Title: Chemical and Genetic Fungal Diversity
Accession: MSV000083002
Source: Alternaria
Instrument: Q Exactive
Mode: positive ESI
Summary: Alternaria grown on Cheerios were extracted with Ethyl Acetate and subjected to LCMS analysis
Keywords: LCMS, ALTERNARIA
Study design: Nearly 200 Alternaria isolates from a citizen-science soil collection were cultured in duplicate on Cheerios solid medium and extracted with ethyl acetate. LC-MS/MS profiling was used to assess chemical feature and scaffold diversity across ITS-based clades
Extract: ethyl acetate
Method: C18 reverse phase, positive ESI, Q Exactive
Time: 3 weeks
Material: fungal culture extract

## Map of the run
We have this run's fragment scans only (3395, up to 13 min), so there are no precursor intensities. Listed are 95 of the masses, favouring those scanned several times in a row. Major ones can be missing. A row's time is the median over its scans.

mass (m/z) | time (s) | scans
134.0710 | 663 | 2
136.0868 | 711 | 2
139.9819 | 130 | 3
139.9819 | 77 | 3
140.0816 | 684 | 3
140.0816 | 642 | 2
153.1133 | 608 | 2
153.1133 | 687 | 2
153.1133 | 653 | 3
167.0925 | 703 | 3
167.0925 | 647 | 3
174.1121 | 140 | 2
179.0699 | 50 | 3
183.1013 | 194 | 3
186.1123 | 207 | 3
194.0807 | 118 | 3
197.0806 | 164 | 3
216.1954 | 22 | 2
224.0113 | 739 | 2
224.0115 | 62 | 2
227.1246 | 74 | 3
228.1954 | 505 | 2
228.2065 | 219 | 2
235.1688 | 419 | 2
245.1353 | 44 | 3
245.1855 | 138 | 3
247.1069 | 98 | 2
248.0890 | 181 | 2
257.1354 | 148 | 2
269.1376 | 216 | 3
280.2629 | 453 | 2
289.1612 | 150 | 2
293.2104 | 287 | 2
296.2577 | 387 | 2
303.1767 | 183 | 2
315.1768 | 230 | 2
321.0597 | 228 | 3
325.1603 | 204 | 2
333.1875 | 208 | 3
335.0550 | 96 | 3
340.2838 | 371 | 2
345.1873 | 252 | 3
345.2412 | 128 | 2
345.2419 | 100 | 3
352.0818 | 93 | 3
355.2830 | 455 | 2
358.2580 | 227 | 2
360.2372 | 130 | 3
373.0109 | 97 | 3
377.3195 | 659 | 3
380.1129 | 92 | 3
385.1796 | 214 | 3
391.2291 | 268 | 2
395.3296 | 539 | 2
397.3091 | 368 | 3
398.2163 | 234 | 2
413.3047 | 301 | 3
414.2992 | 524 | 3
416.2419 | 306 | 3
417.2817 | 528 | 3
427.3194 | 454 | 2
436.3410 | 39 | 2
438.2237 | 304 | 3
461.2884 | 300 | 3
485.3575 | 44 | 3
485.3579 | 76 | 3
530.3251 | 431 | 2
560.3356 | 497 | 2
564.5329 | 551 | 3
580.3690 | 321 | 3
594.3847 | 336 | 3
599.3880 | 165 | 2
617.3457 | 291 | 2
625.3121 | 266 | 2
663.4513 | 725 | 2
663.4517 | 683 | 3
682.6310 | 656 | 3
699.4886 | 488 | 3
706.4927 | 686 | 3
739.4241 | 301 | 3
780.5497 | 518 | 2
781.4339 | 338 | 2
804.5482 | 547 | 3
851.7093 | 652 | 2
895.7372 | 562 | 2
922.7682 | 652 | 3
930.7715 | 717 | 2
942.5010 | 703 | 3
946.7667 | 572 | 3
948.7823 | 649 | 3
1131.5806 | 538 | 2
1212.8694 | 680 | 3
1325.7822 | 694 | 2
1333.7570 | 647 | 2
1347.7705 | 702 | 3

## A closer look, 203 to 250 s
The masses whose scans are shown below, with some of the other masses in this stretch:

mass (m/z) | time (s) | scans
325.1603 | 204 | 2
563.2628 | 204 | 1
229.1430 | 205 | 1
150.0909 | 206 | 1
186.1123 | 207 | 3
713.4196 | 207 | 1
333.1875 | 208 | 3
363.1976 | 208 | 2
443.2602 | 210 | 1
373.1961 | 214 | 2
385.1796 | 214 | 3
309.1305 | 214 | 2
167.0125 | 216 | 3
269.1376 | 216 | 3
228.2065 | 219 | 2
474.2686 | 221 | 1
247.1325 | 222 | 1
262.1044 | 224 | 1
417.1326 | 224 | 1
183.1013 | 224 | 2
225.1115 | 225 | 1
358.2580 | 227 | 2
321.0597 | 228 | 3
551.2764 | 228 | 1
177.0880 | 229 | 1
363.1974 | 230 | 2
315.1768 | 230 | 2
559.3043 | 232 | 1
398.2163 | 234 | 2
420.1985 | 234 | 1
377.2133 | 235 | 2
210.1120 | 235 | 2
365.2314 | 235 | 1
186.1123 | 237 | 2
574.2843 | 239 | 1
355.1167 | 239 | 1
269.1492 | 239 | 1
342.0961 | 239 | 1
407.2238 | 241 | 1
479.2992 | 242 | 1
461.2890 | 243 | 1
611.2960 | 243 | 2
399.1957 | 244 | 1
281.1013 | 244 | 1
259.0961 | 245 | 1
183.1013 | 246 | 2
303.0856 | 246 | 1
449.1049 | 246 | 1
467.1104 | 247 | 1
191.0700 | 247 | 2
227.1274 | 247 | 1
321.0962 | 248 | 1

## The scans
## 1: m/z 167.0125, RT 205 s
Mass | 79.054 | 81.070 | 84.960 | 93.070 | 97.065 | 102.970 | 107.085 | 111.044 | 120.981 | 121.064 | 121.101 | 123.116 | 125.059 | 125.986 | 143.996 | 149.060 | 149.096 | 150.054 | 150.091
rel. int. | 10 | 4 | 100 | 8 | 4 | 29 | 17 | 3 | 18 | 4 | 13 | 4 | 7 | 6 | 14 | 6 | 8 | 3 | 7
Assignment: Probably not a sample metabolite as such: calcium adduct ion, CaC5H7N2O2+.

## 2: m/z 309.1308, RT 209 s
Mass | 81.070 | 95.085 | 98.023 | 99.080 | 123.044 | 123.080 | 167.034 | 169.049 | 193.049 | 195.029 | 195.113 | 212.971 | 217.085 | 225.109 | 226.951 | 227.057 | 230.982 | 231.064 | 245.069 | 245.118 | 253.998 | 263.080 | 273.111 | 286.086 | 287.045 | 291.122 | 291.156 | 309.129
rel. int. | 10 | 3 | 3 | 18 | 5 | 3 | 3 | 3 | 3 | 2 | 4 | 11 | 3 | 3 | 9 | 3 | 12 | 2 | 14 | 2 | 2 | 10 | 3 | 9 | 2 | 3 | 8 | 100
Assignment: Tentative composition C14H22NaO6+. This ion alone may not settle the call.

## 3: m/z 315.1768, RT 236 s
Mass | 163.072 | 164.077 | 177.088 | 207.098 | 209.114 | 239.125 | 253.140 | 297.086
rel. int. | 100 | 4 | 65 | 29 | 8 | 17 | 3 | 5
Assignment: The ion is C12H23N6O4+. This ion alone may not settle the call.
Assigned peaks:
  239.125: C9H15N6O2+ (C3H8O2 lost)
  209.114: C8H13N6O+
  163.072: C6H7N6+

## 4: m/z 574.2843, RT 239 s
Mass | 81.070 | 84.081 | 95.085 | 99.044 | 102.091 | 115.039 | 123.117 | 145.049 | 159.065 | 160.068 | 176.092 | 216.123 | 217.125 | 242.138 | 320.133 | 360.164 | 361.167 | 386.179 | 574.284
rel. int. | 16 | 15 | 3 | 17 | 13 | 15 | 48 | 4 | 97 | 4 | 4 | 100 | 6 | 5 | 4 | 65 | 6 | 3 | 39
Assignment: Tentative composition C27H44NO12+.
Assigned peaks:
  574.284: precursor
  360.164: C16H26NO8+
  320.133: C13H22NO8+
  242.138: C12H20NO4+
  216.123: C10H18NO4+
  159.065: C7H11O4+
  145.049: C6H9O4+
  123.117: C9H15+
  115.039: C5H7O3+
  102.091: C5H12NO+
  99.044: C5H7O2+
  84.081: C5H10N+
  81.070: C6H9+

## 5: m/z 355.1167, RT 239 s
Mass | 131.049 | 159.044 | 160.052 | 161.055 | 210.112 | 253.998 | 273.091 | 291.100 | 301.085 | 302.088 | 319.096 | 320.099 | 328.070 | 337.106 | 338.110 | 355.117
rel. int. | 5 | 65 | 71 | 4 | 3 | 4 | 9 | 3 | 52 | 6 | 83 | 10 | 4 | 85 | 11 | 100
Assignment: The ion is C20H19O6+.
Assigned peaks:
  355.117: precursor
  337.106: C20H17O5+ (H2O lost)
  319.096: C20H15O4+ (2 H2O lost)
  301.085: C20H13O3+ (3 H2O lost)
  273.091: C19H13O2+
  160.052: C10H8O2+•
  159.044: C10H7O2+
  131.049: C9H7O+

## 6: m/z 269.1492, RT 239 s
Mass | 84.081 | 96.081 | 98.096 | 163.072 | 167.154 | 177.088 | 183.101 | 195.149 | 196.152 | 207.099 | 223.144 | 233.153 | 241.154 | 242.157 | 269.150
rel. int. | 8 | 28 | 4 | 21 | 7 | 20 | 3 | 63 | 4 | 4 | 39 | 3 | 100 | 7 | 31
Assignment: Likely formula C13H20N2O4 ([M+H]+, ion C13H21N2O4+).
Assigned peaks:
  269.150: precursor
  241.154: C12H21N2O3+ (CO lost)
  223.144: C12H19N2O2+ (CH2O2 lost)
  195.149: C11H19N2O+ (C2H2O3 lost)
  167.154: C10H19N2+
  98.096: C6H12N+
  96.081: C6H10N+
  84.081: C5H10N+
Ranked candidates for C13H20N2O4 [M+H]+:
  Gramipiperazine B, CCC(C)C1NC(=O)C2CCCC(C(=O)O)N2C1=O, p=0.25
  CC(C)CC1NC(=O)C2CCCC(C(=O)O)N2C1=O (in silico), p=0.03
  other, p=0.72

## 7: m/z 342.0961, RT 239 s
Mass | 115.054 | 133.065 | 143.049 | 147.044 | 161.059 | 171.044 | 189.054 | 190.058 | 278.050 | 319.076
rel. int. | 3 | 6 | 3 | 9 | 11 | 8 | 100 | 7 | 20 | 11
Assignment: The ion is C18H16NO6+. A better scan would help confirm this.
Assigned peaks:
  189.054: C11H9O3+
  171.044: C11H7O2+
  161.059: C10H9O2+
  147.044: C9H7O2+
  133.065: C9H9O+

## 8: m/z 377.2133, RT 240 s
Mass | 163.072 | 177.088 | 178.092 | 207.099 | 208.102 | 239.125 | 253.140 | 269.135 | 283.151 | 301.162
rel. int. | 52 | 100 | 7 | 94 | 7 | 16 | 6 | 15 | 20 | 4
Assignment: C14H28N6O6, [M+H]+, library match (level 2). SMILES COCN(CO)c1nc(N(COC)COC)nc(N(COC)COC)n1.
Assigned peaks:
  301.162: C11H21N6O4+ (C3H8O2 lost)
  283.151: C11H19N6O3+
  207.099: C8H11N6O+
  177.088: C7H9N6+
  163.072: C6H7N6+

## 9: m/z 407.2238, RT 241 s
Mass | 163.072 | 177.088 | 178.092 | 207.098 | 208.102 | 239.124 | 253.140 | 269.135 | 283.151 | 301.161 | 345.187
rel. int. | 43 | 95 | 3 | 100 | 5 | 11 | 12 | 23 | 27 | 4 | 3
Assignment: Likely formula C15H30N6O7 ([M+H]+, ion C15H31N6O7+).
Assigned peaks:
  207.098: C8H11N6O+
  177.088: C7H9N6+
  163.072: C6H7N6+
Ranked candidates for C15H30N6O7 [M+H]+:
  COCOCN(COC)c1nc(N(CO)COC)nc(N(COC)COC)n1, p=0.49
  other, p=0.51

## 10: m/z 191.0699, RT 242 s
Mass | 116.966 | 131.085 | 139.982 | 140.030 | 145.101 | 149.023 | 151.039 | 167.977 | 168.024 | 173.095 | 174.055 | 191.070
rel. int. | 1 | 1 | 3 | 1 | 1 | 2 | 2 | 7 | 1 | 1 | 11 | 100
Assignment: Tentative composition C11H11O3+. A better scan would help confirm this.

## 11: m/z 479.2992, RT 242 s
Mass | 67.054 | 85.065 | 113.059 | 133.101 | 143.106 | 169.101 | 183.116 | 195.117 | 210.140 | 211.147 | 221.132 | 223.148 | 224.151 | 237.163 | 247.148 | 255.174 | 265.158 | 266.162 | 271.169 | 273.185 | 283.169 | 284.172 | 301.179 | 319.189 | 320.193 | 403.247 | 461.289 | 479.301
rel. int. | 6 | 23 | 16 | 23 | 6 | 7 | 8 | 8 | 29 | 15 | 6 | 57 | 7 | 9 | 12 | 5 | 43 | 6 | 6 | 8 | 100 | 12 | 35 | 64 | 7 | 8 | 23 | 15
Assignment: Likely formula C27H42O7 ([M+H]+, ion C27H43O7+). Class: Steroids and steroid derivatives.
Assigned peaks:
  479.301: precursor
  461.289: C27H41O6+ (H2O lost)
  403.247: C24H35O5+ (C3H8O2 lost)
  319.189: C19H27O4+
  301.179: C19H25O3+
  273.185: C18H25O2+
  271.169: C18H23O2+
  255.174: C18H23O+
  247.148: C19H19+
  237.163: C18H21+
  223.148: C17H19+
  221.132: C17H17+
  211.147: C16H19+
  210.140: C16H18+•
  195.117: C15H15+
  183.116: C14H15+
  169.101: C13H13+
  143.106: C8H15O2+
  133.101: C10H13+
  113.059: C6H9O2+
  85.065: C5H9O+
  67.054: C5H7+

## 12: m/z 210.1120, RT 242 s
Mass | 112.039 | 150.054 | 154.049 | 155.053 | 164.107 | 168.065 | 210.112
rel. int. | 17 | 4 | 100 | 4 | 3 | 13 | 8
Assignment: Likely formula C11H15NO3 ([M+H]+, ion C11H16NO3+).
Assigned peaks:
  210.112: precursor
  168.065: C8H10NO3+ (C3H6 lost)
  154.049: C7H8NO3+ (C4H8 lost)
  150.054: C8H8NO2+ (C3H8O lost)
  112.039: C5H6NO2+ (C6H10O lost)

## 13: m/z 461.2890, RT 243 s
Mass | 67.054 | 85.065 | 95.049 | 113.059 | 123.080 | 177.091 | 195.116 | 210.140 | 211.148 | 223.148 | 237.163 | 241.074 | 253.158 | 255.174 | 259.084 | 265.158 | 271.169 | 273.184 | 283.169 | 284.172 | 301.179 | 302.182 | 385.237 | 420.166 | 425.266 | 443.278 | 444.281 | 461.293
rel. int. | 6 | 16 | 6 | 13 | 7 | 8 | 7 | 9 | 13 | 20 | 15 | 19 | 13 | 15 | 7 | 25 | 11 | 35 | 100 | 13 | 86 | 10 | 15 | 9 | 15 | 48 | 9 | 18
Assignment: Elutes with scan 11, and together they fit one molecule, C27H42O7, as [M+H]+ there and [M+H-H2O]+ here. That would make the ion C27H41O6+.
Assigned peaks:
  461.293: precursor
  443.278: C27H39O5+ (H2O lost)
  425.266: C27H37O4+ (2 H2O lost)
  385.237: C24H33O4+ (C3H8O2 lost)
  301.179: C19H25O3+
  283.169: C19H23O2+
  273.184: C18H25O2+
  271.169: C18H23O2+
  255.174: C18H23O+
  253.158: C18H21O+
  237.163: C18H21+
  223.148: C17H19+
  211.148: C16H19+
  195.116: C15H15+
  177.091: C11H13O2+
  123.080: C8H11O+
  113.059: C6H9O2+
  95.049: C6H7O+
  85.065: C5H9O+
  67.054: C5H7+

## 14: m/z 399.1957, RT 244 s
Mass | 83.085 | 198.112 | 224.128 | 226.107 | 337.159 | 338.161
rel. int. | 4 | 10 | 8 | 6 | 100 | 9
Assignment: Likely COCN(CO)c1nc(N(COC)COC)nc(N(COC)COC)n1 (C14H28N6O6, [M+Na]+). This ion alone may not settle the call.
Assigned peaks:
  337.159: C12H22N6NaO4+ (C2H6O2 lost)
  226.107: C11H16NO4+
  198.112: C10H16NO3+

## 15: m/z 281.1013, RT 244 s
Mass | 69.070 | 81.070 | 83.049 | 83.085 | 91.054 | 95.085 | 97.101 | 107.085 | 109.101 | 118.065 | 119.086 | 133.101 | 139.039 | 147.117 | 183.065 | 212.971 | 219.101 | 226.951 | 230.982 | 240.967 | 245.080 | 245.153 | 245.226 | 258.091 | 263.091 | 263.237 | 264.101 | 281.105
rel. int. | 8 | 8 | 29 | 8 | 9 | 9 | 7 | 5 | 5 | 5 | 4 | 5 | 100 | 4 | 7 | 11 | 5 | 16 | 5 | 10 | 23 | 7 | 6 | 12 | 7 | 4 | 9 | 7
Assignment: Likely formula C14H16O6 ([M+H]+, ion C14H17O6+).
Assigned peaks:
  281.105: precursor
  263.091: C14H15O5+ (H2O lost)
  245.080: C14H13O4+ (2 H2O lost)
  219.101: C13H15O3+ (CH2O3 lost)
  183.065: C9H11O4+ (C5H6O2 lost)
  147.117: C11H15+
  139.039: C7H7O3+
  133.101: C10H13+
  119.086: C9H11+
  109.101: C8H13+
  107.085: C8H11+
  97.101: C7H13+
  95.085: C7H11+
  91.054: C7H7+
  83.085: C6H11+
  83.049: C5H7O+
  81.070: C6H9+
  69.070: C5H9+

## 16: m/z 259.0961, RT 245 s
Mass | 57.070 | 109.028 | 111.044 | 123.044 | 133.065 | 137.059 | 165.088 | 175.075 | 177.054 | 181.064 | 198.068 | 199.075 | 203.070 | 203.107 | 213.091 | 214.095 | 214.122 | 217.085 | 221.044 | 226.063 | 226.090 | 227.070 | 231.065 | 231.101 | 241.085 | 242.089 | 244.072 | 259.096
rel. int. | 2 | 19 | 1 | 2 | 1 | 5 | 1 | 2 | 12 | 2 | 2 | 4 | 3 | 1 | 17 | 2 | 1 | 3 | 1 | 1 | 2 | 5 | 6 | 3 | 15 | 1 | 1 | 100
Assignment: The ion is C15H15O4+.
Assigned peaks:
  259.096: precursor
  241.085: C15H13O3+ (H2O lost)
  231.101: C14H15O3+ (CO lost)
  231.065: C13H11O4+ (C2H4 lost)
  227.070: C14H11O3+ (CH4O lost)
  217.085: C13H13O3+ (C2H2O lost)
  213.091: C14H13O2+ (CH2O2 lost)
  203.107: C13H15O2+ (C2O2 lost)
  203.070: C12H11O3+ (C3H4O lost)
  199.075: C13H11O2+ (C2H4O2 lost)
  181.064: C13H9O+ (C2H6O3 lost)
  177.054: C10H9O3+ (C5H6O lost)
  175.075: C11H11O2+ (C4H4O2 lost)
  137.059: C8H9O2+
  133.065: C9H9O+
  123.044: C7H7O2+
  111.044: C6H7O2+
  109.028: C6H5O2+
  57.070: C4H9+

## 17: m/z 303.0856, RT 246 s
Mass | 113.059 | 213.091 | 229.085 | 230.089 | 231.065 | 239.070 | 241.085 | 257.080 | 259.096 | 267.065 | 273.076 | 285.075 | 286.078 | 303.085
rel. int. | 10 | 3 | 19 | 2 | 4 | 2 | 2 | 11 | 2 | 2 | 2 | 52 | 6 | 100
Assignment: The ion is C16H15O6+.
Assigned peaks:
  303.085: precursor
  285.075: C16H13O5+ (H2O lost)
  257.080: C15H13O4+ (CH2O2 lost)
  241.085: C15H13O3+ (CH2O3 lost)
  231.065: C13H11O4+ (C3H4O2 lost)
  229.085: C14H13O3+ (C2H2O3 lost)
  213.091: C14H13O2+ (C2H2O4 lost)
  113.059: C6H9O2+

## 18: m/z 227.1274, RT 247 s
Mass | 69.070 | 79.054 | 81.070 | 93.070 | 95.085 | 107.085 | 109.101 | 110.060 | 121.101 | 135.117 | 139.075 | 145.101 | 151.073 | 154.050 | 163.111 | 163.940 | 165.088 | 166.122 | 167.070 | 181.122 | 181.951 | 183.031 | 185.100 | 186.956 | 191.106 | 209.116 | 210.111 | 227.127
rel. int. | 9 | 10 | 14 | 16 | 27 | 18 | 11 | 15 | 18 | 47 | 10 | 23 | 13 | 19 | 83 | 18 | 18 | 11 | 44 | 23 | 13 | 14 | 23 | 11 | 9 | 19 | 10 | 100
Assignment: Likely formula C12H18O4 ([M+H]+, ion C12H19O4+).
Assigned peaks:
  227.127: precursor
  209.116: C12H17O3+ (H2O lost)
  191.106: C12H15O2+ (2 H2O lost)
  181.122: C11H17O2+ (CH2O2 lost)
  167.070: C9H11O3+ (C3H8O lost)
  163.111: C11H15O+ (CH2O2 + H2O lost)
  145.101: C11H13+
  139.075: C8H11O2+ (C4H8O2 lost)
  135.117: C10H15+ (C2H4O4 lost)
  121.101: C9H13+
  109.101: C8H13+
  107.085: C8H11+
  95.085: C7H11+
  93.070: C7H9+
  81.070: C6H9+
  79.054: C6H7+
  69.070: C5H9+

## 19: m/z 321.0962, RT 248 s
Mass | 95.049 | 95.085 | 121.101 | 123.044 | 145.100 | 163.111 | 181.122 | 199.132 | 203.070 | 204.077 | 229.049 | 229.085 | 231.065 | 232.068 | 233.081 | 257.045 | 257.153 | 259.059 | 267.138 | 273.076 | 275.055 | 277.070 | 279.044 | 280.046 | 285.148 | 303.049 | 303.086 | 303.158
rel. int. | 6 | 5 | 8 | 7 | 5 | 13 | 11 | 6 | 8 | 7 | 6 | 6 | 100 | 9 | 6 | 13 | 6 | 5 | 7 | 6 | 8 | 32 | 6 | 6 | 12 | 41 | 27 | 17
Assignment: Likely formula C16H16O7 ([M+H]+, ion C16H17O7+).
Assigned peaks:
  303.086: C16H15O6+ (H2O lost)
  277.070: C14H13O6+ (C2H4O lost)
  275.055: C14H11O6+ (C2H6O lost)
  259.059: C14H11O5+ (C2H6O2 lost)
  233.081: C13H13O4+ (C3H4O3 lost)
  231.065: C13H11O4+ (C3H6O3 lost)
  229.085: C14H13O3+ (C2H4O4 lost)
  229.049: C13H9O4+ (C3H8O3 lost)
  203.070: C12H11O3+
  145.100: C11H13+
  123.044: C7H7O2+
  121.101: C9H13+
  95.085: C7H11+
  95.049: C6H7O+

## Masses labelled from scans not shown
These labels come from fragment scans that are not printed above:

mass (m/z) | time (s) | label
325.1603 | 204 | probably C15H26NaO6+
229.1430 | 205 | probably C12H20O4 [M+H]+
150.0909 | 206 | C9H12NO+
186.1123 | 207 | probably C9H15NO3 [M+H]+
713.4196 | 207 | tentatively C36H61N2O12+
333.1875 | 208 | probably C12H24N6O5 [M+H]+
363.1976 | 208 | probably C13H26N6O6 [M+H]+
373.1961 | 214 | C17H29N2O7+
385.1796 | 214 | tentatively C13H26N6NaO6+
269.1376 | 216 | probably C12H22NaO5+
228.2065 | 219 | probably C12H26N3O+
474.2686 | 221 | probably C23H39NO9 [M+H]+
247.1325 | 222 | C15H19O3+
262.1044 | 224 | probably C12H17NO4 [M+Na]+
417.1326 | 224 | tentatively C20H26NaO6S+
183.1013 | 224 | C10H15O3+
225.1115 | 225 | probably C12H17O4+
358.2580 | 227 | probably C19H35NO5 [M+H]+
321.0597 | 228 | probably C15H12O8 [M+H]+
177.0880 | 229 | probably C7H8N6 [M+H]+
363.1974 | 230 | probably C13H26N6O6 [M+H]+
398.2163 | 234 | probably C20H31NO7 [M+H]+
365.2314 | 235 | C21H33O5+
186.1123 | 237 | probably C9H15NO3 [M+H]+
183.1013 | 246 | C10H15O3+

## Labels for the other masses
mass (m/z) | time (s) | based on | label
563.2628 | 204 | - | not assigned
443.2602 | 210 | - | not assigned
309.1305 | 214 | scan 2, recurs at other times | tentatively C14H22NaO6+ (perhaps background, or a peak's tail)
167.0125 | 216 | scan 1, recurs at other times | probably a calcium adduct ion (perhaps background, or a peak's tail)
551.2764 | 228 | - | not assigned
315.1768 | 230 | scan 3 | probably C12H23N6O4+
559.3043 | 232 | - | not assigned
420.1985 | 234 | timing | probably [M+Na]+ of the molecule that gives 398.2163 (C20H31NO7)
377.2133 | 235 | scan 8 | putatively COCN(CO)c1nc(N(COC)COC)nc(N(COC)COC)n1, C14H28N6O6 [M+H]+, usually a lab contaminant
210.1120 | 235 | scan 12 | probably C11H15NO3 [M+H]+
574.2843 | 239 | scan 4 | tentatively C27H44NO12+
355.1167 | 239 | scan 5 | C20H19O6+
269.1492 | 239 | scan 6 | probably C13H20N2O4 [M+H]+
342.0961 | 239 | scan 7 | probably C18H16NO6+
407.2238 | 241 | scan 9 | probably C15H30N6O7 [M+H]+
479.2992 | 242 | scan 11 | probably C27H42O7 [M+H]+
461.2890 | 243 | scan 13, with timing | probably [M+H-H2O]+ of the molecule that gives 479.2992 (C27H42O7)
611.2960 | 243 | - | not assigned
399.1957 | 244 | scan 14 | likely COCN(CO)c1nc(N(COC)COC)nc(N(COC)COC)n1, C14H28N6O6 [M+Na]+, usually a lab contaminant
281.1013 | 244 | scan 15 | probably C14H16O6 [M+H]+
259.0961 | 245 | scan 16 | C15H15O4+
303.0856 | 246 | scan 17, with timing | probably [M+H-H2O]+ of the molecule that gives 321.0962 (C16H16O7)
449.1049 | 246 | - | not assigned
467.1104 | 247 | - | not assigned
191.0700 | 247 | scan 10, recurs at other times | tentatively C11H11O3+ (perhaps background, or a peak's tail)
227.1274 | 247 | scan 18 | probably C12H18O4 [M+H]+
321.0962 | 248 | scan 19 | probably C16H16O7 [M+H]+

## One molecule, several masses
- At 234 s, 2 masses probably come from one molecule, C20H31NO7: 398.2163 [M+H]+ and 420.1985 [M+Na]+.
- At 242 s, 2 masses probably come from one molecule, C27H42O7: 479.2992 [M+H]+ and 461.2890 [M+H-H2O]+.
- At 248 s, 2 masses probably come from one molecule, C16H16O7: 321.0962 [M+H]+ and 303.0856 [M+H-H2O]+.